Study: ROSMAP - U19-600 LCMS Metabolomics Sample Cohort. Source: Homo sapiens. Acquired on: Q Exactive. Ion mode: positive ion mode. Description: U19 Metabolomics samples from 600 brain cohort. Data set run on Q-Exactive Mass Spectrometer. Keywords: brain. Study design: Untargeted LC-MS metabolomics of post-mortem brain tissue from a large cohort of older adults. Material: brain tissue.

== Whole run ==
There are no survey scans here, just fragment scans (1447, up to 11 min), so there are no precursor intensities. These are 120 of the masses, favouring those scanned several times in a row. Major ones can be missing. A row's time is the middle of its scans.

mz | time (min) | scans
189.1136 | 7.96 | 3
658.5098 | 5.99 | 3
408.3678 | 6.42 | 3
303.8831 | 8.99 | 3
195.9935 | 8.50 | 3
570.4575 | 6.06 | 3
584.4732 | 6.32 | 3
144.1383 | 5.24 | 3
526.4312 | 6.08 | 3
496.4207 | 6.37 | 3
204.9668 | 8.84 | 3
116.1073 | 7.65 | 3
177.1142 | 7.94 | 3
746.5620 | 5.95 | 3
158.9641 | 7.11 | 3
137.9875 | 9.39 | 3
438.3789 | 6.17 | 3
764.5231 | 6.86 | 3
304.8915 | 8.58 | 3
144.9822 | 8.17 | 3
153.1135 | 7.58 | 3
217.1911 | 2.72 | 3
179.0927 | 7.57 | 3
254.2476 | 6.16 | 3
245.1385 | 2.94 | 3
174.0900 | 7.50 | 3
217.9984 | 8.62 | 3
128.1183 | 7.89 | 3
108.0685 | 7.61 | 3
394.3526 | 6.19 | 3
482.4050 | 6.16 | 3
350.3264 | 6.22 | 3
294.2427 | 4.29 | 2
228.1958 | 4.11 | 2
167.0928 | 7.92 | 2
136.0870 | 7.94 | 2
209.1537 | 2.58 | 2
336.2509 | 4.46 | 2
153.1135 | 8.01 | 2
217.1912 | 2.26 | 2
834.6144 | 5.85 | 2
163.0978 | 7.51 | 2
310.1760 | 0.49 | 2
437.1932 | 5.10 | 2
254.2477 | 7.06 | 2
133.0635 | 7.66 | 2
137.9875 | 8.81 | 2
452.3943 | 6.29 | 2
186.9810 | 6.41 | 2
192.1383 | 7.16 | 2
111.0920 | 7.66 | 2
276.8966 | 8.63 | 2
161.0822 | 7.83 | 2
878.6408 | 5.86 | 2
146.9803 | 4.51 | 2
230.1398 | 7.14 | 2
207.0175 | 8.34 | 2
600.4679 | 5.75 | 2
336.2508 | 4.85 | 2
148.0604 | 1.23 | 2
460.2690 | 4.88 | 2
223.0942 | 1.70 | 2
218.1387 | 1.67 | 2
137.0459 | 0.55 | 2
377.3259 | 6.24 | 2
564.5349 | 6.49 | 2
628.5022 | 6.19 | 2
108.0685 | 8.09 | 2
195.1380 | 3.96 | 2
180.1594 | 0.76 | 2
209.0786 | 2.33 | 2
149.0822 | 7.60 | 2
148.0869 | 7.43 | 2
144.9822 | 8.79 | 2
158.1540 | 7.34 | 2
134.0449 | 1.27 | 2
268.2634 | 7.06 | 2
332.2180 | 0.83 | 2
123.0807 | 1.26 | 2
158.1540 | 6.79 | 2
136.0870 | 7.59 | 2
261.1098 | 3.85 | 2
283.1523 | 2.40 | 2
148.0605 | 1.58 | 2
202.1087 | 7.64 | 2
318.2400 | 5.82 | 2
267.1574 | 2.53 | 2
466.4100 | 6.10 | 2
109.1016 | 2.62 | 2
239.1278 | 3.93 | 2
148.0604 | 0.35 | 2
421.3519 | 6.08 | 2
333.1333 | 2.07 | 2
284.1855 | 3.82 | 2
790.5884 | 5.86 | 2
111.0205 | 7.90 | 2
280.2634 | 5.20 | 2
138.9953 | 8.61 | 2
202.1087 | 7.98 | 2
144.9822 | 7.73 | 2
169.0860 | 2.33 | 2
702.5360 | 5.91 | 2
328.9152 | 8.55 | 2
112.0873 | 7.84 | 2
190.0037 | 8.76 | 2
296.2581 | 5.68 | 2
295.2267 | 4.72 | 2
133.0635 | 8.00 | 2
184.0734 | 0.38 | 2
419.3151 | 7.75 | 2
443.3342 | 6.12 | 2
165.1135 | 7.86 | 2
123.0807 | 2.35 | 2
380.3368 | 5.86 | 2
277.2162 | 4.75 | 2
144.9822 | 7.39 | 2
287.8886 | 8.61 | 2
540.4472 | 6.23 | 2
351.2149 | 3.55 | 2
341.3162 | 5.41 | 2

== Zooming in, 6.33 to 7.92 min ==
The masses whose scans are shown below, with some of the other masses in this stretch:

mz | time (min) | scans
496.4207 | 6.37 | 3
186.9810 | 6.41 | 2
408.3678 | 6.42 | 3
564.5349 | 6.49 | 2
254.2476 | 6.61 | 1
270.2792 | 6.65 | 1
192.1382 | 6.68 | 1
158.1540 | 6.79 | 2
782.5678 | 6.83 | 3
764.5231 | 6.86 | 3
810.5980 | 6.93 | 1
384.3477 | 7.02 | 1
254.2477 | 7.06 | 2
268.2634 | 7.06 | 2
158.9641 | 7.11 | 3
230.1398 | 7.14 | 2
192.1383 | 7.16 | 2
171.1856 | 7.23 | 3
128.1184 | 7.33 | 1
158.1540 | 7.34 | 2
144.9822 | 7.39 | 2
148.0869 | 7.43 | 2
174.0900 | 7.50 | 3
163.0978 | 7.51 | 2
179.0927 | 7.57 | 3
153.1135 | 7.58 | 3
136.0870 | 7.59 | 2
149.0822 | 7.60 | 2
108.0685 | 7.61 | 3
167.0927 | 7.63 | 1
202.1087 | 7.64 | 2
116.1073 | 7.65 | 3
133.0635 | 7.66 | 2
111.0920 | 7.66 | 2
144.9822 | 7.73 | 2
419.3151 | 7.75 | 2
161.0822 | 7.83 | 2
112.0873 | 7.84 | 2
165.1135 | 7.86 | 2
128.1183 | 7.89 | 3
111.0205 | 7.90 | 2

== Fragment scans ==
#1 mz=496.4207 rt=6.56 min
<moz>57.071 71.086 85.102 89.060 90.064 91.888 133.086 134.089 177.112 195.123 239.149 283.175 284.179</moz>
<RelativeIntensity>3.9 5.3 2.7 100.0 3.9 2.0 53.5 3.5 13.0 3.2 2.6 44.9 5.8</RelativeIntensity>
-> C26H58NO7+; most likely C26H54O7 as [M+NH4]+. No structure assigned. Likely class: Organooxygen compounds.
Peak assignments:
  283.175 C12H27O7+
  71.086 C5H11+

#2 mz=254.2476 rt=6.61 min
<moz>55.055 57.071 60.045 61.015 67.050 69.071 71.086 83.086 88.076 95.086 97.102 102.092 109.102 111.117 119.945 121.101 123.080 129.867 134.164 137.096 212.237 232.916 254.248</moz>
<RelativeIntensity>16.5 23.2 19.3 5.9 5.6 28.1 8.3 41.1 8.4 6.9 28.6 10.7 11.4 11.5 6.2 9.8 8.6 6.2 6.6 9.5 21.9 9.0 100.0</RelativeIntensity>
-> Composition C16H32NO+; not identified further.
Structure candidates for C16H31NO [M+H]+, most likely first:
  N-[(E)-tetradec-2-enyl]acetamide, CCCCCCCCCCCC=CCNC(C)=O (0.23)
  something else (0.77)
Peak assignments:
  254.248 C16H32NO+ (precursor)
  212.237 C14H30N+ (loss of C2H2O)
  137.096 C9H13O+
  123.080 C8H11O+
  121.101 C9H13+
  111.117 C8H15+
  109.102 C8H13+
  102.092 C5H12NO+
  97.102 C7H13+
  95.086 C7H11+
  88.076 C4H10NO+
  83.086 C6H11+
  71.086 C5H11+
  69.071 C5H9+
  60.045 C2H6NO+
  57.071 C4H9+
  55.055 C4H7+

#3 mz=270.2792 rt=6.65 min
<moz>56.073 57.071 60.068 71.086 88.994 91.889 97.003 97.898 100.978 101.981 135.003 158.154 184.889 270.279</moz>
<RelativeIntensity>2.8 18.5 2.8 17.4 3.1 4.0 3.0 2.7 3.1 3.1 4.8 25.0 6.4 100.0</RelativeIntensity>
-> C17H36NO+; most likely C17H35NO as [M+H]+. No structure assigned.
Structure candidates for C17H35NO [M+H]+, most likely first:
  N-octylnonanamide, CCCCCCCCNC(=O)CCCCCCCC (0.14)
  N,N-bis(2-ethylhexyl)formamide, CCCCC(CC)CN(C=O)CC(CC)CCCC (0.12)
  N,N-dioctylformamide, CCCCCCCCN(C=O)CCCCCCCC (0.04)
  7-methyl-N-octyloctanamide, CCCCCCCCNC(=O)CCCCCC(C)C (0.04)
  something else (0.66)
Peak assignments:
  270.279 C17H36NO+ (precursor)
  158.154 C9H20NO+
  71.086 C5H11+
  57.071 C4H9+

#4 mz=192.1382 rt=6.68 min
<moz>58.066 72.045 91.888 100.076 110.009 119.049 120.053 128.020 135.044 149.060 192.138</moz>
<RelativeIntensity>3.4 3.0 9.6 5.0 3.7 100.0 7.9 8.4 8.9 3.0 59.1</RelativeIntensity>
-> Composition C12H18NO+; not identified further.
Peak assignments:
  192.138 C12H18NO+ (precursor)
  119.049 C8H7O+ (loss of C4H11N)
  100.076 C5H10NO+ (loss of C7H8)

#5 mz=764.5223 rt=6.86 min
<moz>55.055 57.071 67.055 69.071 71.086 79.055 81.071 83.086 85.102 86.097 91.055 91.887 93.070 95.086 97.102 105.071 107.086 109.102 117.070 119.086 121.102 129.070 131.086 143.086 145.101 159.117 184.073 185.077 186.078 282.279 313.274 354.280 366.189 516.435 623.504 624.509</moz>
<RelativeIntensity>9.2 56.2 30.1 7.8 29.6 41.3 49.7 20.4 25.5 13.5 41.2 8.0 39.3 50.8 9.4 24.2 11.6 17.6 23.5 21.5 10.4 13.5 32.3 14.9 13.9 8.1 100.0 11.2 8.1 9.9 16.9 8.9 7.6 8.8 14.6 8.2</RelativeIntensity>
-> Composition C43H75NO8P+; not identified further. Likely class: Glycerophospholipids.
Peak assignments:
  354.280 C24H36NO+
  313.274 C19H37O3+
  282.279 C18H36NO+
  184.073 C5H15NO4P+
  159.117 C12H15+
  145.101 C11H13+
  143.086 C11H11+
  131.086 C10H11+
  129.070 C10H9+
  121.102 C9H13+
  119.086 C9H11+
  117.070 C9H9+
  109.102 C8H13+
  107.086 C8H11+
  105.071 C8H9+
  97.102 C7H13+
  95.086 C7H11+
  93.070 C7H9+
  91.055 C7H7+
  86.097 C5H12N+
  85.102 C6H13+
  83.086 C6H11+
  81.071 C6H9+
  79.055 C6H7+
  71.086 C5H11+
  69.071 C5H9+
  67.055 C5H7+
  57.071 C4H9+
  55.055 C4H7+

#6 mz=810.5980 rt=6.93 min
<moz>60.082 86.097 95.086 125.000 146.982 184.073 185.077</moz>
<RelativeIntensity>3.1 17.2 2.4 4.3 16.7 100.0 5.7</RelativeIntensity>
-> C46H85NO8P+; most likely C46H84NO8P as [M+H]+. No structure assigned. Likely class: Glycerophospholipids.
Peak assignments:
  184.073 C5H15NO4P+
  125.000 C2H6O4P+
  86.097 C5H12N+

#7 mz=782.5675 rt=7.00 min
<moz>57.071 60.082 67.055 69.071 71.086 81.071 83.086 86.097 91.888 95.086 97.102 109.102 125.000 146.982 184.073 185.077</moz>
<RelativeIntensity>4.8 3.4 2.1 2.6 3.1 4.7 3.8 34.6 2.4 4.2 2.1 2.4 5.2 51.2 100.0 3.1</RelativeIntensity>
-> Composition C42H82NNaO8P+; not identified further. Likely class: Glycerophospholipids.
Peak assignments:
  146.982 C2H5NaO4P+
  95.086 C7H11+
  86.097 C5H12N+
  81.071 C6H9+
  57.071 C4H9+

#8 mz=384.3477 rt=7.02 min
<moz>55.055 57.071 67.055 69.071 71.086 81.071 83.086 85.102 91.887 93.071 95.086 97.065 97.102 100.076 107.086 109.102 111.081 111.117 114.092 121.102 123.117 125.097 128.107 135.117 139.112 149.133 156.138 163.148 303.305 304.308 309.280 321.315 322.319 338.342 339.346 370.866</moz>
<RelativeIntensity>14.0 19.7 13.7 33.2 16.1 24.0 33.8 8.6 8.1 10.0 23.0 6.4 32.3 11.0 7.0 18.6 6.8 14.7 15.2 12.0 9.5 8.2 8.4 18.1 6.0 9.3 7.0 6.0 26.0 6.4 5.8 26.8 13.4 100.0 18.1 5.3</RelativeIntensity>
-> C23H46NO3+; most likely C23H45NO3 as [M+H]+. No structure assigned.
Peak assignments:
  338.342 C22H44NO+ (loss of CH2O2)
  321.315 C22H41O+ (loss of CH5NO2)
  309.280 C20H37O2+ (loss of C3H9NO)
  303.305 C22H39+
  163.148 C12H19+
  156.138 C9H18NO+
  149.133 C11H17+
  139.112 C9H15O+
  135.117 C10H15+
  128.107 C7H14NO+
  125.097 C8H13O+
  123.117 C9H15+
  121.102 C9H13+
  114.092 C6H12NO+
  111.117 C8H15+
  111.081 C7H11O+
  109.102 C8H13+
  107.086 C8H11+
  100.076 C5H10NO+
  97.102 C7H13+
  97.065 C6H9O+
  95.086 C7H11+
  93.071 C7H9+
  85.102 C6H13+
  83.086 C6H11+
  81.071 C6H9+
  71.086 C5H11+
  69.071 C5H9+
  67.055 C5H7+
  57.071 C4H9+
  55.055 C4H7+

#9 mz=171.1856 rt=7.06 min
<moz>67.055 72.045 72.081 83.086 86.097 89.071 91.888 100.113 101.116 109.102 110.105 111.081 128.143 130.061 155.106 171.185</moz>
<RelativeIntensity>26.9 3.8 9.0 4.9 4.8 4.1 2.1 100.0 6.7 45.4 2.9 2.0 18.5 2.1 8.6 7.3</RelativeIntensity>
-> C10H23N2+; most likely C10H22N2 as [M+H]+. No structure assigned.
Peak assignments:
  171.185 C10H23N2+ (precursor)
  128.143 C8H18N+ (loss of C2H5N)
  100.113 C6H14N+ (loss of C4H9N)
  86.097 C5H12N+ (loss of C5H11N)
  83.086 C6H11+ (loss of C4H12N2)
  72.081 C4H10N+ (loss of C6H13N)
  67.055 C5H7+

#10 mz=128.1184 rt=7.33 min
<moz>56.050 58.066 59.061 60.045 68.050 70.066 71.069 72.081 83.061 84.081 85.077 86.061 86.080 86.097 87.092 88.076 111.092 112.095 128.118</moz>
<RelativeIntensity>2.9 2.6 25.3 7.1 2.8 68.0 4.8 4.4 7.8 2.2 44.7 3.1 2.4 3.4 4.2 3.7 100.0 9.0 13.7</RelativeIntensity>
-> Composition C6H14N3+; not identified further.
Structure candidates for C6H13N3 [M+H]+, most likely first:
  2-(2-methyl-4,5-dihydroimidazol-1-yl)ethanamine, CC1=NCCN1CCN (0.10)
  something else (0.90)
Peak assignments:
  128.118 C6H14N3+ (precursor)
  111.092 C6H11N2+ (loss of NH3)
  87.092 C4H11N2+ (loss of C2H3N)
  85.077 C4H9N2+ (loss of C2H5N)
  83.061 C4H7N2+ (loss of C2H7N)
  72.081 C4H10N+ (loss of C2H4N2)
  70.066 C4H8N+ (loss of C2H6N2)
  59.061 C2H7N2+ (loss of C4H7N)

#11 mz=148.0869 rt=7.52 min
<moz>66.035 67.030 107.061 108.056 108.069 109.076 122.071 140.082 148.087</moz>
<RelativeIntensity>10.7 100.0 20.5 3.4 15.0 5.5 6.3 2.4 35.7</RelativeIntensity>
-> Composition C8H10N3+; not identified further.
Structure candidates for C8H9N3 [M+H]+, most likely first:
  5,7-dimethylimidazo[1,2-a]pyrimidine, Cc1cc(C)n2ccnc2n1 (0.19)
  something else (0.81)
Peak assignments:
  148.087 C8H10N3+ (precursor)
  122.071 C6H8N3+ (loss of C2H2)
  109.076 C6H9N2+ (loss of C2HN)
  108.069 C6H8N2+•
  107.061 C6H7N2+ (loss of C2H3N)
  67.030 C3H3N2+ (loss of C5H7N)
  66.035 C4H4N+ (loss of C4H6N2)

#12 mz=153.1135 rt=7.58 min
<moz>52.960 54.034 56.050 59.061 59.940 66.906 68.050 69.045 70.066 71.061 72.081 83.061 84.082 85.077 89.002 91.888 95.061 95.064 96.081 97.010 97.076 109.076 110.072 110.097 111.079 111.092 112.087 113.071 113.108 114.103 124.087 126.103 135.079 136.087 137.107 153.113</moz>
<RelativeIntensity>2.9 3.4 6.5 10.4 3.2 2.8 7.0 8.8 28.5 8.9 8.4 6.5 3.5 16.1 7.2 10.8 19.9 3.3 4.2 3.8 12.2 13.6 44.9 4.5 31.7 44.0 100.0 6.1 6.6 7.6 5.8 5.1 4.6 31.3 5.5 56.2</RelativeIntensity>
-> Composition C7H13N4+; not identified further.
Peak assignments:
  153.113 C7H13N4+ (precursor)
  136.087 C7H10N3+ (loss of NH3)
  126.103 C6H12N3+ (loss of HCN)
  124.087 C6H10N3+ (loss of CH3N)
  114.103 C5H12N3+ (loss of C2HN)
  113.108 C6H13N2+ (loss of CN2)
  112.087 C5H10N3+ (loss of C2H3N)
  111.092 C6H11N2+ (loss of CH2N2)
  110.072 C5H8N3+ (loss of C2H5N)
  109.076 C6H9N2+ (loss of CH4N2)
  97.076 C5H9N2+ (loss of C2H4N2)
  96.081 C6H10N+ (loss of CH3N3)
  95.061 C5H7N2+ (loss of C2H6N2)
  85.077 C4H9N2+ (loss of C3H4N2)
  83.061 C4H7N2+ (loss of C3H6N2)
  72.081 C4H10N+ (loss of C3H3N3)
  71.061 C3H7N2+ (loss of C4H6N2)
  70.066 C4H8N+ (loss of C3H5N3)
  69.045 C3H5N2+ (loss of C4H8N2)
  68.050 C4H6N+ (loss of C3H7N3)
  59.061 C2H7N2+ (loss of C5H6N2)
  56.050 C3H6N+ (loss of C4H7N3)

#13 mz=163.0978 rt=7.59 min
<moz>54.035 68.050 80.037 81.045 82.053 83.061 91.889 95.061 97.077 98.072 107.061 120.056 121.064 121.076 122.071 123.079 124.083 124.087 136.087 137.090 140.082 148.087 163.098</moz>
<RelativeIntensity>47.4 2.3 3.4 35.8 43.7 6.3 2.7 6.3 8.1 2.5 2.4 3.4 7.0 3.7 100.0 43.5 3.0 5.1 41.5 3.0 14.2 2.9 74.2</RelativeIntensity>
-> Composition C8H11N4+; not identified further.
Peak assignments:
  163.098 C8H11N4+ (precursor)
  136.087 C7H10N3+ (loss of HCN)
  124.087 C6H10N3+ (loss of C2HN)
  123.079 C6H9N3+•
  122.071 C6H8N3+ (loss of C2H3N)
  97.077 C5H9N2+ (loss of C3H2N2)
  95.061 C5H7N2+ (loss of C3H4N2)
  83.061 C4H7N2+ (loss of C4H4N2)
  81.045 C4H5N2+ (loss of C4H6N2)
  54.035 C3H4N+

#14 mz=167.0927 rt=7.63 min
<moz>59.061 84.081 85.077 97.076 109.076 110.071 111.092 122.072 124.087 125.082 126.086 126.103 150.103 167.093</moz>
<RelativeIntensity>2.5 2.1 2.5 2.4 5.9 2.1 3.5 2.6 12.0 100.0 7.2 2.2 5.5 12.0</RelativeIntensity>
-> Composition C7H11N4O+; not identified further. Likely class: Organonitrogen compounds.
Peak assignments:
  167.093 C7H11N4O+ (precursor)
  125.082 C5H9N4+ (loss of C2H2O)
  124.087 C6H10N3+ (loss of HNCO)
  109.076 C6H9N2+ (loss of CH2N2O)

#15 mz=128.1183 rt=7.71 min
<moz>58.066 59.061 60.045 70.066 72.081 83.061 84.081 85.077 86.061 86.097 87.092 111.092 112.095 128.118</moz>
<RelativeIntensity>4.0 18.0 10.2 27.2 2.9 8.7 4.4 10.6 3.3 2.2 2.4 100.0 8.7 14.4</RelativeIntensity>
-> Composition C6H14N3+; not identified further.
Structure candidates for C6H13N3 [M+H]+, most likely first:
  2-(2-methyl-4,5-dihydroimidazol-1-yl)ethanamine, CC1=NCCN1CCN (0.10)
  something else (0.90)
Peak assignments:
  128.118 C6H14N3+ (precursor)
  111.092 C6H11N2+ (loss of NH3)
  85.077 C4H9N2+ (loss of C2H5N)
  84.081 C5H10N+ (loss of CH4N2)
  83.061 C4H7N2+ (loss of C2H7N)
  70.066 C4H8N+ (loss of C2H6N2)
  59.061 C2H7N2+ (loss of C4H7N)
  58.066 C3H8N+ (loss of C3H6N2)

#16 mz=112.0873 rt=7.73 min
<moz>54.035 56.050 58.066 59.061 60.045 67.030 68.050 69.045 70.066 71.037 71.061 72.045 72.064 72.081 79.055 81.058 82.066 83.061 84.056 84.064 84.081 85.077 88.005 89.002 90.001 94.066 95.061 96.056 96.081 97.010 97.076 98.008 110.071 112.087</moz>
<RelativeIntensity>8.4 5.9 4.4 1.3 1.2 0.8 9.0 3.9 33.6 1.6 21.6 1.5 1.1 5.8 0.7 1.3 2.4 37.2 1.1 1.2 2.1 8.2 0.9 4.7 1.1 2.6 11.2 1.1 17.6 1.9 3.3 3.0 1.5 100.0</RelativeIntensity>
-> Composition C5H10N3+; not identified further.
Peak assignments:
  112.087 C5H10N3+ (precursor)
  95.061 C5H7N2+ (loss of NH3)
  85.077 C4H9N2+ (loss of HCN)
  83.061 C4H7N2+ (loss of CH3N)
  72.081 C4H10N+ (loss of CN2)
  71.061 C3H7N2+ (loss of C2H3N)
  70.066 C4H8N+ (loss of CH2N2)
  69.045 C3H5N2+ (loss of C2H5N)
  68.050 C4H6N+ (loss of CH4N2)
  58.066 C3H8N+ (loss of C2H2N2)
  56.050 C3H6N+ (loss of C2H4N2)
  54.035 C3H4N+ (loss of C2H6N2)

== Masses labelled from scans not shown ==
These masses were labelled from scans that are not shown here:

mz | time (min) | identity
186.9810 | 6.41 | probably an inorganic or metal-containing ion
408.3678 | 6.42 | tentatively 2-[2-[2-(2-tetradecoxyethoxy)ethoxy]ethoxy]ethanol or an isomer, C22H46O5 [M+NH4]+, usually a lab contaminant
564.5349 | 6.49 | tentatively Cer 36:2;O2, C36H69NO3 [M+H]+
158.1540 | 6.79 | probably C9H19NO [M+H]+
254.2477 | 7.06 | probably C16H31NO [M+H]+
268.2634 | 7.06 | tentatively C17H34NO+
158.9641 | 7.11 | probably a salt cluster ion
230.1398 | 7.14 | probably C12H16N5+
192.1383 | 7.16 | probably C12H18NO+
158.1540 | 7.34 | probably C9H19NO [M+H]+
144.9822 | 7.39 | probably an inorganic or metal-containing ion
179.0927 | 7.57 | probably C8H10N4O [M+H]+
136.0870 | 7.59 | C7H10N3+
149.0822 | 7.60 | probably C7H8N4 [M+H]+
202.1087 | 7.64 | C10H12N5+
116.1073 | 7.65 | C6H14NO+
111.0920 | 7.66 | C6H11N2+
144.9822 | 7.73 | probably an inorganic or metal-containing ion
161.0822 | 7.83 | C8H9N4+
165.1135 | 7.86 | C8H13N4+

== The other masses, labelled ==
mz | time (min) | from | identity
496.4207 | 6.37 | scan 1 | probably C26H54O7 [M+NH4]+, in a PEG-type series, so probably a contaminant
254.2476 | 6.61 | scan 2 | C16H32NO+
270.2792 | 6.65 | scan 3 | probably C17H35NO [M+H]+
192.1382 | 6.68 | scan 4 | C12H18NO+
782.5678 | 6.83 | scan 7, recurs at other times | C42H82NNaO8P+ (perhaps background, or a peak's tail)
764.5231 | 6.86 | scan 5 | C43H75NO8P+
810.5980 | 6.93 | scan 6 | probably C46H84NO8P [M+H]+
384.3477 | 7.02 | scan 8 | probably C23H45NO3 [M+H]+
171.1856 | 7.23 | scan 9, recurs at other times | probably C10H22N2 [M+H]+ (perhaps background, or a peak's tail)
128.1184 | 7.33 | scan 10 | C6H14N3+
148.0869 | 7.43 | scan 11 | C8H10N3+
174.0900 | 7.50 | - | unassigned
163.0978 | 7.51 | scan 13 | C8H11N4+
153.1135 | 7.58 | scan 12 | C7H13N4+
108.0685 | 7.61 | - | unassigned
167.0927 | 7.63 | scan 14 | C7H11N4O+
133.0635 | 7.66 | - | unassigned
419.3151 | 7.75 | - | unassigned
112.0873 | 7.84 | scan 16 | C5H10N3+
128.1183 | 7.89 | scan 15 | C6H14N3+
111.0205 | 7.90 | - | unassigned